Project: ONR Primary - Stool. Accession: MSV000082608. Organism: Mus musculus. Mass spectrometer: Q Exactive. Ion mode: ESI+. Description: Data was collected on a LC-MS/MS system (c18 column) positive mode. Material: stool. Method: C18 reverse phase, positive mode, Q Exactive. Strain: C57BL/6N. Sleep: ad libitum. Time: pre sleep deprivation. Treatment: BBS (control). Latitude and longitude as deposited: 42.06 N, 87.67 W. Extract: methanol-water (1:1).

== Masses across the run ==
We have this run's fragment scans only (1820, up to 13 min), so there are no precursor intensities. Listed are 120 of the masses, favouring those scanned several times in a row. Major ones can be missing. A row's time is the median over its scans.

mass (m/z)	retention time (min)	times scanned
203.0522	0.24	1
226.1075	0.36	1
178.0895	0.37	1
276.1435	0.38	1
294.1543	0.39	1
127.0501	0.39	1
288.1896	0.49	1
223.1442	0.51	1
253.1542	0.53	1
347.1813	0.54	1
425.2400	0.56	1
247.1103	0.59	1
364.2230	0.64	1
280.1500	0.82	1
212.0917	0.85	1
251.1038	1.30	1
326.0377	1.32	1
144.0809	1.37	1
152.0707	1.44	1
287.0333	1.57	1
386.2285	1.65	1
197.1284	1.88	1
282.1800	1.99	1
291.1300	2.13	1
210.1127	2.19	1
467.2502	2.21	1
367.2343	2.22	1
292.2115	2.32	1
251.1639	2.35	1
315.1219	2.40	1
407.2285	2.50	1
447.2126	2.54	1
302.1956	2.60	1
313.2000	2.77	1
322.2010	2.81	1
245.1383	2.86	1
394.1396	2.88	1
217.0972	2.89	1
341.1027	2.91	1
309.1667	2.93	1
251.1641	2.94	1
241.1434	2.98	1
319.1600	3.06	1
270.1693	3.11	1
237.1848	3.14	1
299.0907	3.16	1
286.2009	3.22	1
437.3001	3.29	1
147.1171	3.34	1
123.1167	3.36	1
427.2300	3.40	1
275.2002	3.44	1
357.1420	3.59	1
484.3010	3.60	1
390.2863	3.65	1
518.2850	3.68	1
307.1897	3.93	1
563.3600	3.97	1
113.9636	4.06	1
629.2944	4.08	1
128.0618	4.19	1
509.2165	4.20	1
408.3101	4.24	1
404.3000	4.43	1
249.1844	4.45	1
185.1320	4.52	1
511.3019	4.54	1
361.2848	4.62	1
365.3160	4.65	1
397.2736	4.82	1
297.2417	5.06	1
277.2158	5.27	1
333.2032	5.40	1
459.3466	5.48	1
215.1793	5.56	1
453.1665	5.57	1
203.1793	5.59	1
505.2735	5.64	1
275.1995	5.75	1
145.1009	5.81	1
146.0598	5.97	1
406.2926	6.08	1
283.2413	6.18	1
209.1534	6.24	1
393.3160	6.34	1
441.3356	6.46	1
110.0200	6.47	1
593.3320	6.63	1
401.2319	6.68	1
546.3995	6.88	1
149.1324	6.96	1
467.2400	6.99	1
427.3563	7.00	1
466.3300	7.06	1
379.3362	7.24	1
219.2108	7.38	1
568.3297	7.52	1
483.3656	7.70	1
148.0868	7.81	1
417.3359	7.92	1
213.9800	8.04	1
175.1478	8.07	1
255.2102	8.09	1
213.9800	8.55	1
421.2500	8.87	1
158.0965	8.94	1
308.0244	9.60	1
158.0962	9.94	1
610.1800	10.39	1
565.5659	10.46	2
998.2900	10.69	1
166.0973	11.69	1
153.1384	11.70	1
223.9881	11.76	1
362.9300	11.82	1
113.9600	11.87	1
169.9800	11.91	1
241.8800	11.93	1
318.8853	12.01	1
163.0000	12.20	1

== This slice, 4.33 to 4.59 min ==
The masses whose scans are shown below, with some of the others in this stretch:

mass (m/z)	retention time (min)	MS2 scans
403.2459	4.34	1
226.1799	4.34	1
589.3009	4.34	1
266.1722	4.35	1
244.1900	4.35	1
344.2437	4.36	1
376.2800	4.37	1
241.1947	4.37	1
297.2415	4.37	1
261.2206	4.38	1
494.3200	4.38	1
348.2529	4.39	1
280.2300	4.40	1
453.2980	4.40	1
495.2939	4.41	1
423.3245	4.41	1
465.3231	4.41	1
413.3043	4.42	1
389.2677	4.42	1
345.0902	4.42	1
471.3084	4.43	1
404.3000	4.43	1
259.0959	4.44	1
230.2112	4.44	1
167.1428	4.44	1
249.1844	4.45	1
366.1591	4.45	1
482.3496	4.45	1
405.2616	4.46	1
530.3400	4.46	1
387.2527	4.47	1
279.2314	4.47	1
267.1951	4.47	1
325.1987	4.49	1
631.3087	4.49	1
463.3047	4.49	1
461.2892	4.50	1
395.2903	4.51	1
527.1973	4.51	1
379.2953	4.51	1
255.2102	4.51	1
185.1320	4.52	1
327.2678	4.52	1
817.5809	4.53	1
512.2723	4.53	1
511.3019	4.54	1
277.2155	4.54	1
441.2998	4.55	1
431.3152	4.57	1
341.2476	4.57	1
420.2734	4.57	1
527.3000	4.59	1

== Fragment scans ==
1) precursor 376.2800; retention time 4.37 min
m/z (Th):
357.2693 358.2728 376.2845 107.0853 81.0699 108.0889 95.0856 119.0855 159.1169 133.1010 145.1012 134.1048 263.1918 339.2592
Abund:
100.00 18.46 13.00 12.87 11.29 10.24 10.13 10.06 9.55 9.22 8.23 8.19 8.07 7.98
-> Fragments with one fitting formula: 159.1169 C12H15+, 145.1012 C11H13+, 133.1010 C10H13+, 119.0855 C9H11+, 107.0853 C8H11+, 95.0856 C7H11+, 81.0699 C6H9+.

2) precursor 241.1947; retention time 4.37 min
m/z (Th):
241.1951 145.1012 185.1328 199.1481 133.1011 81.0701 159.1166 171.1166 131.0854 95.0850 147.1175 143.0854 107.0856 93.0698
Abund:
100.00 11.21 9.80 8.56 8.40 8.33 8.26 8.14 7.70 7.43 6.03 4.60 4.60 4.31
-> Likely formula C18H28O2 ([M+H-2H2O]+, ion C18H25+).
Peaks: 81.0701 = C6H9+ | 93.0698 = C7H9+ | 95.0850 = C7H11+ | 107.0856 = C8H11+ | 131.0854 = C10H11+ | 133.1011 = C10H13+ | 143.0854 = C11H11+ loss of C7H14 | 145.1012 = C11H13+ loss of C7H12 | 147.1175 = C11H15+ loss of C7H10 | 159.1166 = C12H15+ loss of C6H10 | 171.1166 = C13H15+ loss of C5H10 | 185.1328 = C14H17+ loss of C4H8 | 199.1481 = C15H19+ loss of C3H6 | 241.1951 = precursor
Structure candidates, most likely first: 19 norandrosterone, CC12CCC3C4CCC(O)CC4CCC3C1CCC2=O as [M+H-2H2O]+ 26% | CC1=C2CCC3C4=C(CCC3C2CC1)CC(O)CC4 as [M+H-H2O]+ 8% | CC12CCC3C4=C(CCCC4)CCC3C1CCC2=O as [M+H-H2O]+ 3% | not listed 63%

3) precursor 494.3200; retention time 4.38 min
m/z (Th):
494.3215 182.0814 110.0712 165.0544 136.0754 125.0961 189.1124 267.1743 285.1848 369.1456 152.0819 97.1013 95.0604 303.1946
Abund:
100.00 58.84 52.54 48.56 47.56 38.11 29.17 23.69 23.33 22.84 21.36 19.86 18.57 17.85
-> Tentative composition C26H44N3O6+.
Peaks: 95.0604 = C5H7N2+ | 97.1013 = C7H13+ | 110.0712 = C5H8N3+ | 125.0961 = C8H13O+ | 136.0754 = C8H10NO+ | 152.0819 = C7H10N3O+ | 165.0544 = C9H9O3+ | 182.0814 = C9H12NO3+ | 189.1124 = C9H17O4+ | 267.1743 = C19H23O+ | 285.1848 = C19H25O2+ | 303.1946 = C19H27O3+ | 494.3215 = precursor
Structure candidates for C26H43N3O6 [M+H]+, most likely first: CC(=O)N(C(=O)CCCCCCCCCCCCCCCCC(=O)O)C(Cc1cnc[nH]1)C(=O)O (in silico) 12% | not listed 88%

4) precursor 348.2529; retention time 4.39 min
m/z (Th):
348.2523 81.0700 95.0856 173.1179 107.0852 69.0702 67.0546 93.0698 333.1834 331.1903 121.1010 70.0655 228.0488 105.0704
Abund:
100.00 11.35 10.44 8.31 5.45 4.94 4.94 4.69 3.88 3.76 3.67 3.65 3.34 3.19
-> Composition C21H34NO3+; not identified further.
Peaks: 67.0546 = C5H7+ | 69.0702 = C5H9+ | 81.0700 = C6H9+ | 93.0698 = C7H9+ | 95.0856 = C7H11+ | 105.0704 = C8H9+ | 107.0852 = C8H11+ | 121.1010 = C9H13+ | 173.1179 = C9H17O3+ | 348.2523 = precursor

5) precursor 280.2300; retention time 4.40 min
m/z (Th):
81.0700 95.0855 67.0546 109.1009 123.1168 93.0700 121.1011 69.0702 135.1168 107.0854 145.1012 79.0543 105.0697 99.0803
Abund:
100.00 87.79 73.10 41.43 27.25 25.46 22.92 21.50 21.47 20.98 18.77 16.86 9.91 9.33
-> Fragments with one fitting formula: 79.0543 C6H7+, 69.0702 C5H9+, 67.0546 C5H7+.

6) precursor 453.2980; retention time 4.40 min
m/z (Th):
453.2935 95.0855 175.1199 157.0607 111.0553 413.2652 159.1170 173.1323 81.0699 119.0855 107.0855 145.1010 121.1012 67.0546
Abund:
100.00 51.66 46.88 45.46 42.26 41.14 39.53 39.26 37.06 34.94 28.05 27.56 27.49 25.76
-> Fragments with one fitting formula: 173.1323 C13H17+, 159.1170 C12H15+, 157.0607 C6H9N2O3+, 145.1010 C11H13+, 121.1012 C9H13+, 119.0855 C9H11+, 111.0553 C5H7N2O+, 107.0855 C8H11+, 95.0855 C7H11+, 81.0699 C6H9+, 67.0546 C5H7+.

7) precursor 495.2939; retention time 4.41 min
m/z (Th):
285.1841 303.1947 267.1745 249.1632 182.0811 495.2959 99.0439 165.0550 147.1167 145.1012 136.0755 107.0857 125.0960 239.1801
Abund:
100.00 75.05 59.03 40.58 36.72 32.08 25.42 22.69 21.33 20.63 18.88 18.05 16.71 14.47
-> Likely formula C27H42O8 ([M+H]+, ion C27H43O8+). Likely class: Steroids and steroid derivatives. A better scan would help confirm this.
Peaks: 99.0439 = C5H7O2+ | 107.0857 = C8H11+ | 125.0960 = C8H13O+ | 145.1012 = C11H13+ | 147.1167 = C11H15+ | 165.0550 = C9H9O3+ | 239.1801 = C18H23+ | 249.1632 = C19H21+ | 267.1745 = C19H23O+ | 285.1841 = C19H25O2+ | 303.1947 = C19H27O3+ | 495.2959 = precursor

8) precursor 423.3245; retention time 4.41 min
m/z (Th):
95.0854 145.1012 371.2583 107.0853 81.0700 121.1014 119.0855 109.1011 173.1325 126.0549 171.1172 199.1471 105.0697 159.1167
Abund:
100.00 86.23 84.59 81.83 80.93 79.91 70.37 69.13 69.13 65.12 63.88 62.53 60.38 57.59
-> Fragments with one fitting formula: 173.1325 C13H17+, 171.1172 C13H15+, 159.1167 C12H15+, 145.1012 C11H13+, 126.0549 C6H8NO2+, 121.1014 C9H13+, 119.0855 C9H11+, 109.1011 C8H13+, 107.0853 C8H11+, 105.0697 C8H9+, 95.0854 C7H11+, 81.0700 C6H9+.

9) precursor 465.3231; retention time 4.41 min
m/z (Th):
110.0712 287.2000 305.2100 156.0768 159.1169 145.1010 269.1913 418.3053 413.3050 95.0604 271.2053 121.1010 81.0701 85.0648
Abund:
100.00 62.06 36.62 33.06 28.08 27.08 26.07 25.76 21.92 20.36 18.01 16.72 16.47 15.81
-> Fragments with one fitting formula: 159.1169 C12H15+, 156.0768 C6H10N3O2+, 145.1010 C11H13+, 121.1010 C9H13+, 110.0712 C5H8N3+, 95.0604 C5H7N2+, 85.0648 C5H9O+, 81.0701 C6H9+.

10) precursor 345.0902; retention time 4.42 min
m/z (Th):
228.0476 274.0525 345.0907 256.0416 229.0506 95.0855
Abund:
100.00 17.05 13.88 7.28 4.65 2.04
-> Likely formula C17H16N2O4S ([M+H]+, ion C17H17N2O4S+). A better scan would help confirm this.
Peaks: 228.0476 = C13H10NOS+ | 256.0416 = C14H10NO2S+ loss of C3H7NO2 | 274.0525 = C14H12NO3S+ loss of C3H5NO | 345.0907 = precursor

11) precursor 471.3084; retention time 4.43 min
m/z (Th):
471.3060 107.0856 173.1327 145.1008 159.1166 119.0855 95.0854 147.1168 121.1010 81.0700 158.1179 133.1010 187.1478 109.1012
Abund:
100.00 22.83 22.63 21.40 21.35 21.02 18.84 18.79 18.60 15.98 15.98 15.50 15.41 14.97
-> Fragments with one fitting formula: 173.1327 C13H17+, 159.1166 C12H15+, 158.1179 C8H16NO2+, 147.1168 C11H15+, 145.1008 C11H13+, 133.1010 C10H13+, 121.1010 C9H13+, 119.0855 C9H11+, 109.1012 C8H13+, 107.0856 C8H11+, 95.0854 C7H11+, 81.0700 C6H9+.

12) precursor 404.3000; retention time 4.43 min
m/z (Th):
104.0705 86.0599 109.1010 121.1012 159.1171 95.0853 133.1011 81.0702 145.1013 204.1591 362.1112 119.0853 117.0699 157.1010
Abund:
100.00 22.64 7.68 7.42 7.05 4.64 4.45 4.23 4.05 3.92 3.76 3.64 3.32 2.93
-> Ranked ion formulas (unconfirmed): C21H42NO6+ 0.83. Assuming C21H42NO6+: assigned product ions: 159.1171 C12H15+, 145.1013 C11H13+, 133.1011 C10H13+, 121.1012 C9H13+, 109.1010 C8H13+, 95.0853 C7H11+, 81.0702 C6H9+.

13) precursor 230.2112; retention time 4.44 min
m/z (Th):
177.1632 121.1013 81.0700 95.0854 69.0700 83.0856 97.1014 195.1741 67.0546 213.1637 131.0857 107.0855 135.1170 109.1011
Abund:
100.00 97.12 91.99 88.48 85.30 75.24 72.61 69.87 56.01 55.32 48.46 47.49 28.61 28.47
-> Composition C13H28NO2+; not identified further.
Peaks: 67.0546 = C5H7+ | 69.0700 = C5H9+ | 81.0700 = C6H9+ | 83.0856 = C6H11+ | 95.0854 = C7H11+ | 97.1014 = C7H13+ | 107.0855 = C8H11+ | 109.1011 = C8H13+ | 121.1013 = C9H13+ | 135.1170 = C10H15+ | 177.1632 = C13H21+ loss of 2 H2O + NH3 | 195.1741 = C13H23O+ loss of H2O + NH3

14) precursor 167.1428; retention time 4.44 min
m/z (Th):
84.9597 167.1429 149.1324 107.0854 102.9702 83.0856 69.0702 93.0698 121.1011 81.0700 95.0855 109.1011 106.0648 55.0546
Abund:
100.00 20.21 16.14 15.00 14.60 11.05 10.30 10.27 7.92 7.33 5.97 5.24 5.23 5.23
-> Composition C11H19O+; not identified further.

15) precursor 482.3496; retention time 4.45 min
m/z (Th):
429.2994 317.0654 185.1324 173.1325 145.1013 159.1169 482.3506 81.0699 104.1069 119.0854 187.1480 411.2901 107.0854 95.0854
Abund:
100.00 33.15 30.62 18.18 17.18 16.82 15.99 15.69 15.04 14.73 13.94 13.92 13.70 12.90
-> Likely formula C27H44O6 ([M+NH4]+, ion C27H48NO6+). Likely class: Steroids and steroid derivatives. A better scan would help confirm this.
Peaks: 81.0699 = C6H9+ | 95.0854 = C7H11+ | 107.0854 = C8H11+ | 119.0854 = C9H11+ | 145.1013 = C11H13+ | 159.1169 = C12H15+ | 173.1325 = C13H17+ | 185.1324 = C14H17+ | 187.1480 = C14H19+ | 411.2901 = C27H39O3+ | 429.2994 = C27H41O4+ loss of 2 H2O + NH3 | 482.3506 = precursor
Structure candidates for C27H44O6 [M+NH4]+, most likely first: Ecdysone, CC(C(O)CCC(C)(C)O)C1CCC2(O)C3=CC(=O)C4CC(O)C(O)CC4(C)C3CCC12C 11% | CC(=CCCC(C)C1CCC2C3C(O)C(O)C4CC(O)CCC4(C)C3CC(O)C12C)C(=O)O 3% | CC(CCCC(C)C1CCC2C3C(CCC12C)C1(C)CCC(O)(O)CC1=CC3(O)O)C(=O)O 3% | not listed 83%

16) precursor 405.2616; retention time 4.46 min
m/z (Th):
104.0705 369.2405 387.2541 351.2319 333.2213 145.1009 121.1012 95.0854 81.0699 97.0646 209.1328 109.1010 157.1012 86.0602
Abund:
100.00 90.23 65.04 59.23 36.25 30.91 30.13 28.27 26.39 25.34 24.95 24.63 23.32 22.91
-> Mass differences fit 2 H2O to 369.2405. Fragments with one fitting formula: 157.1012 C12H13+, 145.1009 C11H13+, 121.1012 C9H13+, 109.1010 C8H13+, 104.0705 C4H10NO2+, 97.0646 C6H9O+, 95.0854 C7H11+, 86.0602 C4H8NO+, 81.0699 C6H9+.

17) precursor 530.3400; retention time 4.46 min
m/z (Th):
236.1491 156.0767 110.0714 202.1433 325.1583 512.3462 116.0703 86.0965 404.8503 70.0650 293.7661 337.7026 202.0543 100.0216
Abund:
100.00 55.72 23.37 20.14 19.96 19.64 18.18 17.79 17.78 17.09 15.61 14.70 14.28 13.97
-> Fragments with one fitting formula: 156.0767 C6H10N3O2+, 116.0703 C5H10NO2+, 110.0714 C5H8N3+, 86.0965 C5H12N+, 70.0650 C4H8N+.

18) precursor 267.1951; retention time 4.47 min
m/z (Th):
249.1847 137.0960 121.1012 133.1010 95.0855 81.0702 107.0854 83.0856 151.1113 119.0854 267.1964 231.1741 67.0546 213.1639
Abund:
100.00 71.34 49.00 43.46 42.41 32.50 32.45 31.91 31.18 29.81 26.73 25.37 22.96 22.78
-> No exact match. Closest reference: FA 18:2;O3 ([M+H-2H2O]+ 293.2111), shifted by -26.0157 (-C2H2). Ion formula C16H27O3+. The scaffold is a hypothesis.
Peaks: 67.0546 = C5H7+ | 81.0702 = C6H9+ | 83.0856 = C6H11+ | 95.0855 = C7H11+ | 107.0854 = C8H11+ | 119.0854 = C9H11+ | 121.1012 = C9H13+ | 133.1010 = C10H13+ | 137.0960 = C9H13O+ | 151.1113 = C10H15O+ | 213.1639 = C16H21+ loss of 3 H2O | 231.1741 = C16H23O+ loss of 2 H2O | 249.1847 = C16H25O2+ loss of H2O | 267.1964 = precursor

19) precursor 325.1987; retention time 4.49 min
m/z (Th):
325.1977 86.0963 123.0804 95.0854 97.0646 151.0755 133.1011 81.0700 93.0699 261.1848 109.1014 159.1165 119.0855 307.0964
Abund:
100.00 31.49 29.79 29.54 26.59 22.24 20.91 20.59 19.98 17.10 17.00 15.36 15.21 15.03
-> Fragments with one fitting formula: 159.1165 C12H15+, 133.1011 C10H13+, 123.0804 C8H11O+, 119.0855 C9H11+, 109.1014 C8H13+, 97.0646 C6H9O+, 95.0854 C7H11+, 93.0699 C7H9+, 86.0963 C5H12N+, 81.0700 C6H9+.

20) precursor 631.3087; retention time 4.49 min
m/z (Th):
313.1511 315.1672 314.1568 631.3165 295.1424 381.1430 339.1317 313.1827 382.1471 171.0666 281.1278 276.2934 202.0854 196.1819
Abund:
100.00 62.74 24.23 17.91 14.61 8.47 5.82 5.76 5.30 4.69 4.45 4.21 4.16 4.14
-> Tentative composition C33H44N4NaO7+.
Peaks: 171.0666 = C9H7N4+ | 202.0854 = C12H12NO2+ | 281.1278 = C17H17N2O2+ | 295.1424 = C16H20N2NaO2+ | 339.1317 = C17H20N2NaO4+ | 631.3165 = precursor

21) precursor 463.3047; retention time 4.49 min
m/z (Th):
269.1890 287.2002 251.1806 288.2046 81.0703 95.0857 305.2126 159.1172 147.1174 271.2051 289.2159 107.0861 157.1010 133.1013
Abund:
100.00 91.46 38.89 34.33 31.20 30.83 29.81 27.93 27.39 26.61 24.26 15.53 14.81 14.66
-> Fragments with one fitting formula: 159.1172 C12H15+, 157.1010 C12H13+, 147.1174 C11H15+, 133.1013 C10H13+, 107.0861 C8H11+, 95.0857 C7H11+, 81.0703 C6H9+.

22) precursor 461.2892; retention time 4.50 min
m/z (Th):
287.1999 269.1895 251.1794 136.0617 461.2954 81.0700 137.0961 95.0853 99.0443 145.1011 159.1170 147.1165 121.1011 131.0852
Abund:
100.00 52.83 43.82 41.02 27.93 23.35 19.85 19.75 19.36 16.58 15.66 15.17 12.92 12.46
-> Composition C27H41O6+; not identified further. Likely class: Steroids and steroid derivatives.
Peaks: 81.0700 = C6H9+ | 95.0853 = C7H11+ | 99.0443 = C5H7O2+ | 121.1011 = C9H13+ | 131.0852 = C10H11+ | 137.0961 = C9H13O+ | 145.1011 = C11H13+ | 147.1165 = C11H15+ | 159.1170 = C12H15+ | 251.1794 = C19H23+ | 269.1895 = C19H25O+ | 287.1999 = C19H27O2+

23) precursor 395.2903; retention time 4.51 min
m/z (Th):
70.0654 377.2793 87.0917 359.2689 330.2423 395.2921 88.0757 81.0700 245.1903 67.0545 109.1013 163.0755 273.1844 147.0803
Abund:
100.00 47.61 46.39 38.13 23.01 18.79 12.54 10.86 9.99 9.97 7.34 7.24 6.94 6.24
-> Likely formula C22H38N2O4 ([M+H]+, ion C22H39N2O4+).
Peaks: 67.0545 = C5H7+ | 70.0654 = C4H8N+ | 81.0700 = C6H9+ | 87.0917 = C4H11N2+ | 88.0757 = C4H10NO+ | 109.1013 = C8H13+ | 147.0803 = C10H11O+ | 163.0755 = C10H11O2+ | 245.1903 = C17H25O+ | 330.2423 = C21H32NO2+ | 359.2689 = C22H35N2O2+ loss of 2 H2O | 377.2793 = C22H37N2O3+ loss of H2O | 395.2921 = precursor

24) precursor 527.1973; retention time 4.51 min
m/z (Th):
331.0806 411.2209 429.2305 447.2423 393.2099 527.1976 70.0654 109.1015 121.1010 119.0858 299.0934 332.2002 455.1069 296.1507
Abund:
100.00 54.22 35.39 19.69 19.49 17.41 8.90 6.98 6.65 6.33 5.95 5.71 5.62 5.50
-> Mass differences fit SO3 to 447.2423. Fragments with one fitting formula: 121.1010 C9H13+, 119.0858 C9H11+, 109.1015 C8H13+, 70.0654 C4H8N+.

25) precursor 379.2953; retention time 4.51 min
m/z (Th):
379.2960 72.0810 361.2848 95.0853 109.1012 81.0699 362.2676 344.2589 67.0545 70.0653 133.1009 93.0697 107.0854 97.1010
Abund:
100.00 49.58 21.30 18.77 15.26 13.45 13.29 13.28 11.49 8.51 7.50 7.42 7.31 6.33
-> Likely formula C22H38N2O3 ([M+H]+, ion C22H39N2O3+).
Peaks: 67.0545 = C5H7+ | 70.0653 = C4H8N+ | 72.0810 = C4H10N+ | 81.0699 = C6H9+ | 93.0697 = C7H9+ | 95.0853 = C7H11+ | 97.1010 = C7H13+ | 107.0854 = C8H11+ | 109.1012 = C8H13+ | 133.1009 = C10H13+ | 344.2589 = C22H34NO2+ loss of H2O + NH3 | 361.2848 = C22H37N2O2+ loss of H2O | 362.2676 = C22H36NO3+ loss of NH3 | 379.2960 = precursor

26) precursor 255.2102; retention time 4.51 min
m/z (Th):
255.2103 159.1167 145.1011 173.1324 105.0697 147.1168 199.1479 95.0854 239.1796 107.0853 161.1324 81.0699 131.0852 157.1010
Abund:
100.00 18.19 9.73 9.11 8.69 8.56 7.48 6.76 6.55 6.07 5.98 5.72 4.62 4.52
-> Composition C19H27+; not identified further.
Peaks: 81.0699 = C6H9+ | 95.0854 = C7H11+ | 105.0697 = C8H9+ | 107.0853 = C8H11+ | 131.0852 = C10H11+ | 145.1011 = C11H13+ | 147.1168 = C11H15+ | 157.1010 = C12H13+ loss of C7H14 | 159.1167 = C12H15+ loss of C7H12 | 161.1324 = C12H17+ loss of C7H10 | 173.1324 = C13H17+ loss of C6H10 | 199.1479 = C15H19+ loss of C4H8 | 239.1796 = C18H23+ loss of CH4 | 255.2103 = precursor
Structure candidates, most likely first: Androsterone, CC12CCC3C(CCC4CC(O)CCC43C)C1CCC2=O as [M+H-2H2O]+ 17% | CC12CCCC1C1=CC=C3C=CCCC3(C)C1CC2 as [M+H]+ 16% | not listed 67%

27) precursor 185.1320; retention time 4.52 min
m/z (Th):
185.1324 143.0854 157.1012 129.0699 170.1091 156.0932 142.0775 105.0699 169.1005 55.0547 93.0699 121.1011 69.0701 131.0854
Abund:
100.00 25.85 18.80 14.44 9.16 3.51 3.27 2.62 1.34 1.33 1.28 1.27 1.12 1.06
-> Composition C14H17+; not identified further.
Peaks: 55.0547 = C4H7+ | 69.0701 = C5H9+ | 93.0699 = C7H9+ loss of C7H8 | 105.0699 = C8H9+ loss of C6H8 | 121.1011 = C9H13+ loss of C5H4 | 129.0699 = C10H9+ loss of C4H8 | 131.0854 = C10H11+ loss of C4H6 | 142.0775 = C11H10+• | 143.0854 = C11H11+ loss of C3H6 | 156.0932 = C12H12+• | 157.1012 = C12H13+ loss of C2H4 | 169.1005 = C13H13+ loss of CH4 | 170.1091 = C13H14+• | 185.1324 = precursor

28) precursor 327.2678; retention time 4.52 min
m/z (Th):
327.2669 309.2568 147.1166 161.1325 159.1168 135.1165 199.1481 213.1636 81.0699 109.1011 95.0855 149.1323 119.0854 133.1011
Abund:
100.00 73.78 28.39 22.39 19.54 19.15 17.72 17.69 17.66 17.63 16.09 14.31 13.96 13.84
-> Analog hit: Lithocholic acid | CC(CCC(=O)O)C1CCC2C3CCC4CC(O)CCC4(C)C3CCC12C | [M+H-2H2O]+ | delta -14.0157 | -CH2. That gives C23H35O+. The formula is firmer than the structure.
Peaks: 81.0699 = C6H9+ | 95.0855 = C7H11+ | 109.1011 = C8H13+ | 119.0854 = C9H11+ | 133.1011 = C10H13+ | 135.1165 = C10H15+ | 147.1166 = C11H15+ | 149.1323 = C11H17+ | 159.1168 = C12H15+ | 161.1325 = C12H17+ | 199.1481 = C15H19+ | 213.1636 = C16H21+ | 309.2568 = C23H33+ loss of H2O | 327.2669 = precursor

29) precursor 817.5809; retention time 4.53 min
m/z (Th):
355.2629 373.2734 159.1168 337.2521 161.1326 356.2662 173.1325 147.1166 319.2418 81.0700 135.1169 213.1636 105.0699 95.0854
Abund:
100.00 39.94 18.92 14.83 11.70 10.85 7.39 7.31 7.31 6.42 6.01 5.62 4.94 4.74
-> Composition C48H81O10+; not identified further.
Peaks: 81.0700 = C6H9+ | 95.0854 = C7H11+ | 105.0699 = C8H9+ | 135.1169 = C10H15+ | 147.1166 = C11H15+ | 159.1168 = C12H15+ | 161.1326 = C12H17+ | 173.1325 = C13H17+ | 213.1636 = C16H21+ | 319.2418 = C24H31+ | 337.2521 = C24H33O+ | 355.2629 = C24H35O2+ | 373.2734 = C24H37O3+

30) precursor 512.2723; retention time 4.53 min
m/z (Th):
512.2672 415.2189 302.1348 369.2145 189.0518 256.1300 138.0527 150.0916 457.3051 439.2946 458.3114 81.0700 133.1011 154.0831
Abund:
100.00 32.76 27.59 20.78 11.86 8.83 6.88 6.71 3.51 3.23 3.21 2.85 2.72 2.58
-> Fragments with one fitting formula: 150.0916 C9H12NO+, 133.1011 C10H13+, 81.0700 C6H9+.

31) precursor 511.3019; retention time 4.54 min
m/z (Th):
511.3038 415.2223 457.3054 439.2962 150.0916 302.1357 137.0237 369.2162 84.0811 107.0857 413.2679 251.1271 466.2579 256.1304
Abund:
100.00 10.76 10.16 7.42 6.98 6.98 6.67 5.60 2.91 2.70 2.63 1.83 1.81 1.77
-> Fragments with one fitting formula: 150.0916 C9H12NO+, 107.0857 C8H11+, 84.0811 C5H10N+.

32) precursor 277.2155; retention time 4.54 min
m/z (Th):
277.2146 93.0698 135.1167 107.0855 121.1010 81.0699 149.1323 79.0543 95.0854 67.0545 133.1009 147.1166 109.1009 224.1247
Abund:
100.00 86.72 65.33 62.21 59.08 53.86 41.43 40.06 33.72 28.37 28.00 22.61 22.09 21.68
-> FA 18:3;O, C18H30O3, [M+H-H2O]+ (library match). The places of the oxygens and of any double bond are not determined.
Peaks: 67.0545 = C5H7+ | 79.0543 = C6H7+ | 81.0699 = C6H9+ | 93.0698 = C7H9+ | 95.0854 = C7H11+ | 107.0855 = C8H11+ | 109.1009 = C8H13+ | 121.1010 = C9H13+ | 133.1009 = C10H13+ | 135.1167 = C10H15+ | 147.1166 = C11H15+ | 149.1323 = C11H17+ | 277.2146 = precursor

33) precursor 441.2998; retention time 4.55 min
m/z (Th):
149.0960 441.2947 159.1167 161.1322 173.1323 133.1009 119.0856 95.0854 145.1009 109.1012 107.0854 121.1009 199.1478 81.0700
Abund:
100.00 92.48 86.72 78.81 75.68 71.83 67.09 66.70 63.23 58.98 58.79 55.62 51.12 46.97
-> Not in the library, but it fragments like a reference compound (COC(=O)C1(C)CCC2(C)CCC3(C)C(=C2C1)CC(=O)C1C2(C)CCC(=O)C(C)(C)C2CCC13C) offset by -42.0470 = -C3H6. Likely C28H40O4, observed as [M+H]+. The link is tentative.
Peaks: 81.0700 = C6H9+ | 95.0854 = C7H11+ | 107.0854 = C8H11+ | 109.1012 = C8H13+ | 119.0856 = C9H11+ | 121.1009 = C9H13+ | 133.1009 = C10H13+ | 145.1009 = C11H13+ | 149.0960 = C10H13O+ | 159.1167 = C12H15+ | 161.1322 = C12H17+ | 173.1323 = C13H17+ | 199.1478 = C15H19+ | 441.2947 = precursor

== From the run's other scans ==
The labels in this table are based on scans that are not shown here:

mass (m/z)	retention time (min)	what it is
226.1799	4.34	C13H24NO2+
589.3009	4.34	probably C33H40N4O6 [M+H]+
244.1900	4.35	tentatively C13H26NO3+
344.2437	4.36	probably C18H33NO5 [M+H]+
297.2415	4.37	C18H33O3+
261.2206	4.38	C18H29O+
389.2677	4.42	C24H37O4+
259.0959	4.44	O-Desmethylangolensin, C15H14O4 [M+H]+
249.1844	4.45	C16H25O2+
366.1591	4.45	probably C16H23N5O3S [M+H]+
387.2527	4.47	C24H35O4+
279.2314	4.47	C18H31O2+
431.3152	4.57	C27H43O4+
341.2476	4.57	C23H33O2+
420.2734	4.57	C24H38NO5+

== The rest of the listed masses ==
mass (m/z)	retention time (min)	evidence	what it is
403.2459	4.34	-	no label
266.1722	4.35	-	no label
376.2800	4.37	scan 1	no label
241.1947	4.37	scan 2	probably C18H28O2 [M+H-2H2O]+
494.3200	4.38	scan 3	tentatively C26H44N3O6+
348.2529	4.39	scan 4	C21H34NO3+
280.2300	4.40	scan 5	no label
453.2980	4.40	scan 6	no label
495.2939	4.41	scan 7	probably C27H42O8 [M+H]+
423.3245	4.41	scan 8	no label
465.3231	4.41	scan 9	no label
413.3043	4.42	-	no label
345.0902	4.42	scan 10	probably C17H16N2O4S [M+H]+
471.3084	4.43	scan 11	no label
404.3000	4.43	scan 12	no label
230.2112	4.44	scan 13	C13H28NO2+
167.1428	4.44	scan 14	probably C11H19O+
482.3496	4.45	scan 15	probably C27H44O6 [M+NH4]+
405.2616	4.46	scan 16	no label
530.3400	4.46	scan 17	no label
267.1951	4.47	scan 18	C16H27O3+
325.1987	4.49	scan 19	no label
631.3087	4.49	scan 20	tentatively C33H44N4NaO7+
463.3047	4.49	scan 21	no label
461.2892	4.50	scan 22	C27H41O6+
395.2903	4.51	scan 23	probably C22H38N2O4 [M+H]+
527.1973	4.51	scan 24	no label
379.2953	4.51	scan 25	probably C22H38N2O3 [M+H]+
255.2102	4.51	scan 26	C19H27+
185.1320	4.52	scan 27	C14H17+
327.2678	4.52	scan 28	C23H35O+
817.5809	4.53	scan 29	C48H81O10+
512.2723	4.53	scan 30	no label
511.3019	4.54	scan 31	no label
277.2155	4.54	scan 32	putatively FA 18:3;O, C18H30O3 [M+H-H2O]+
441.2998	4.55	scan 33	probably C28H40O4 [M+H]+
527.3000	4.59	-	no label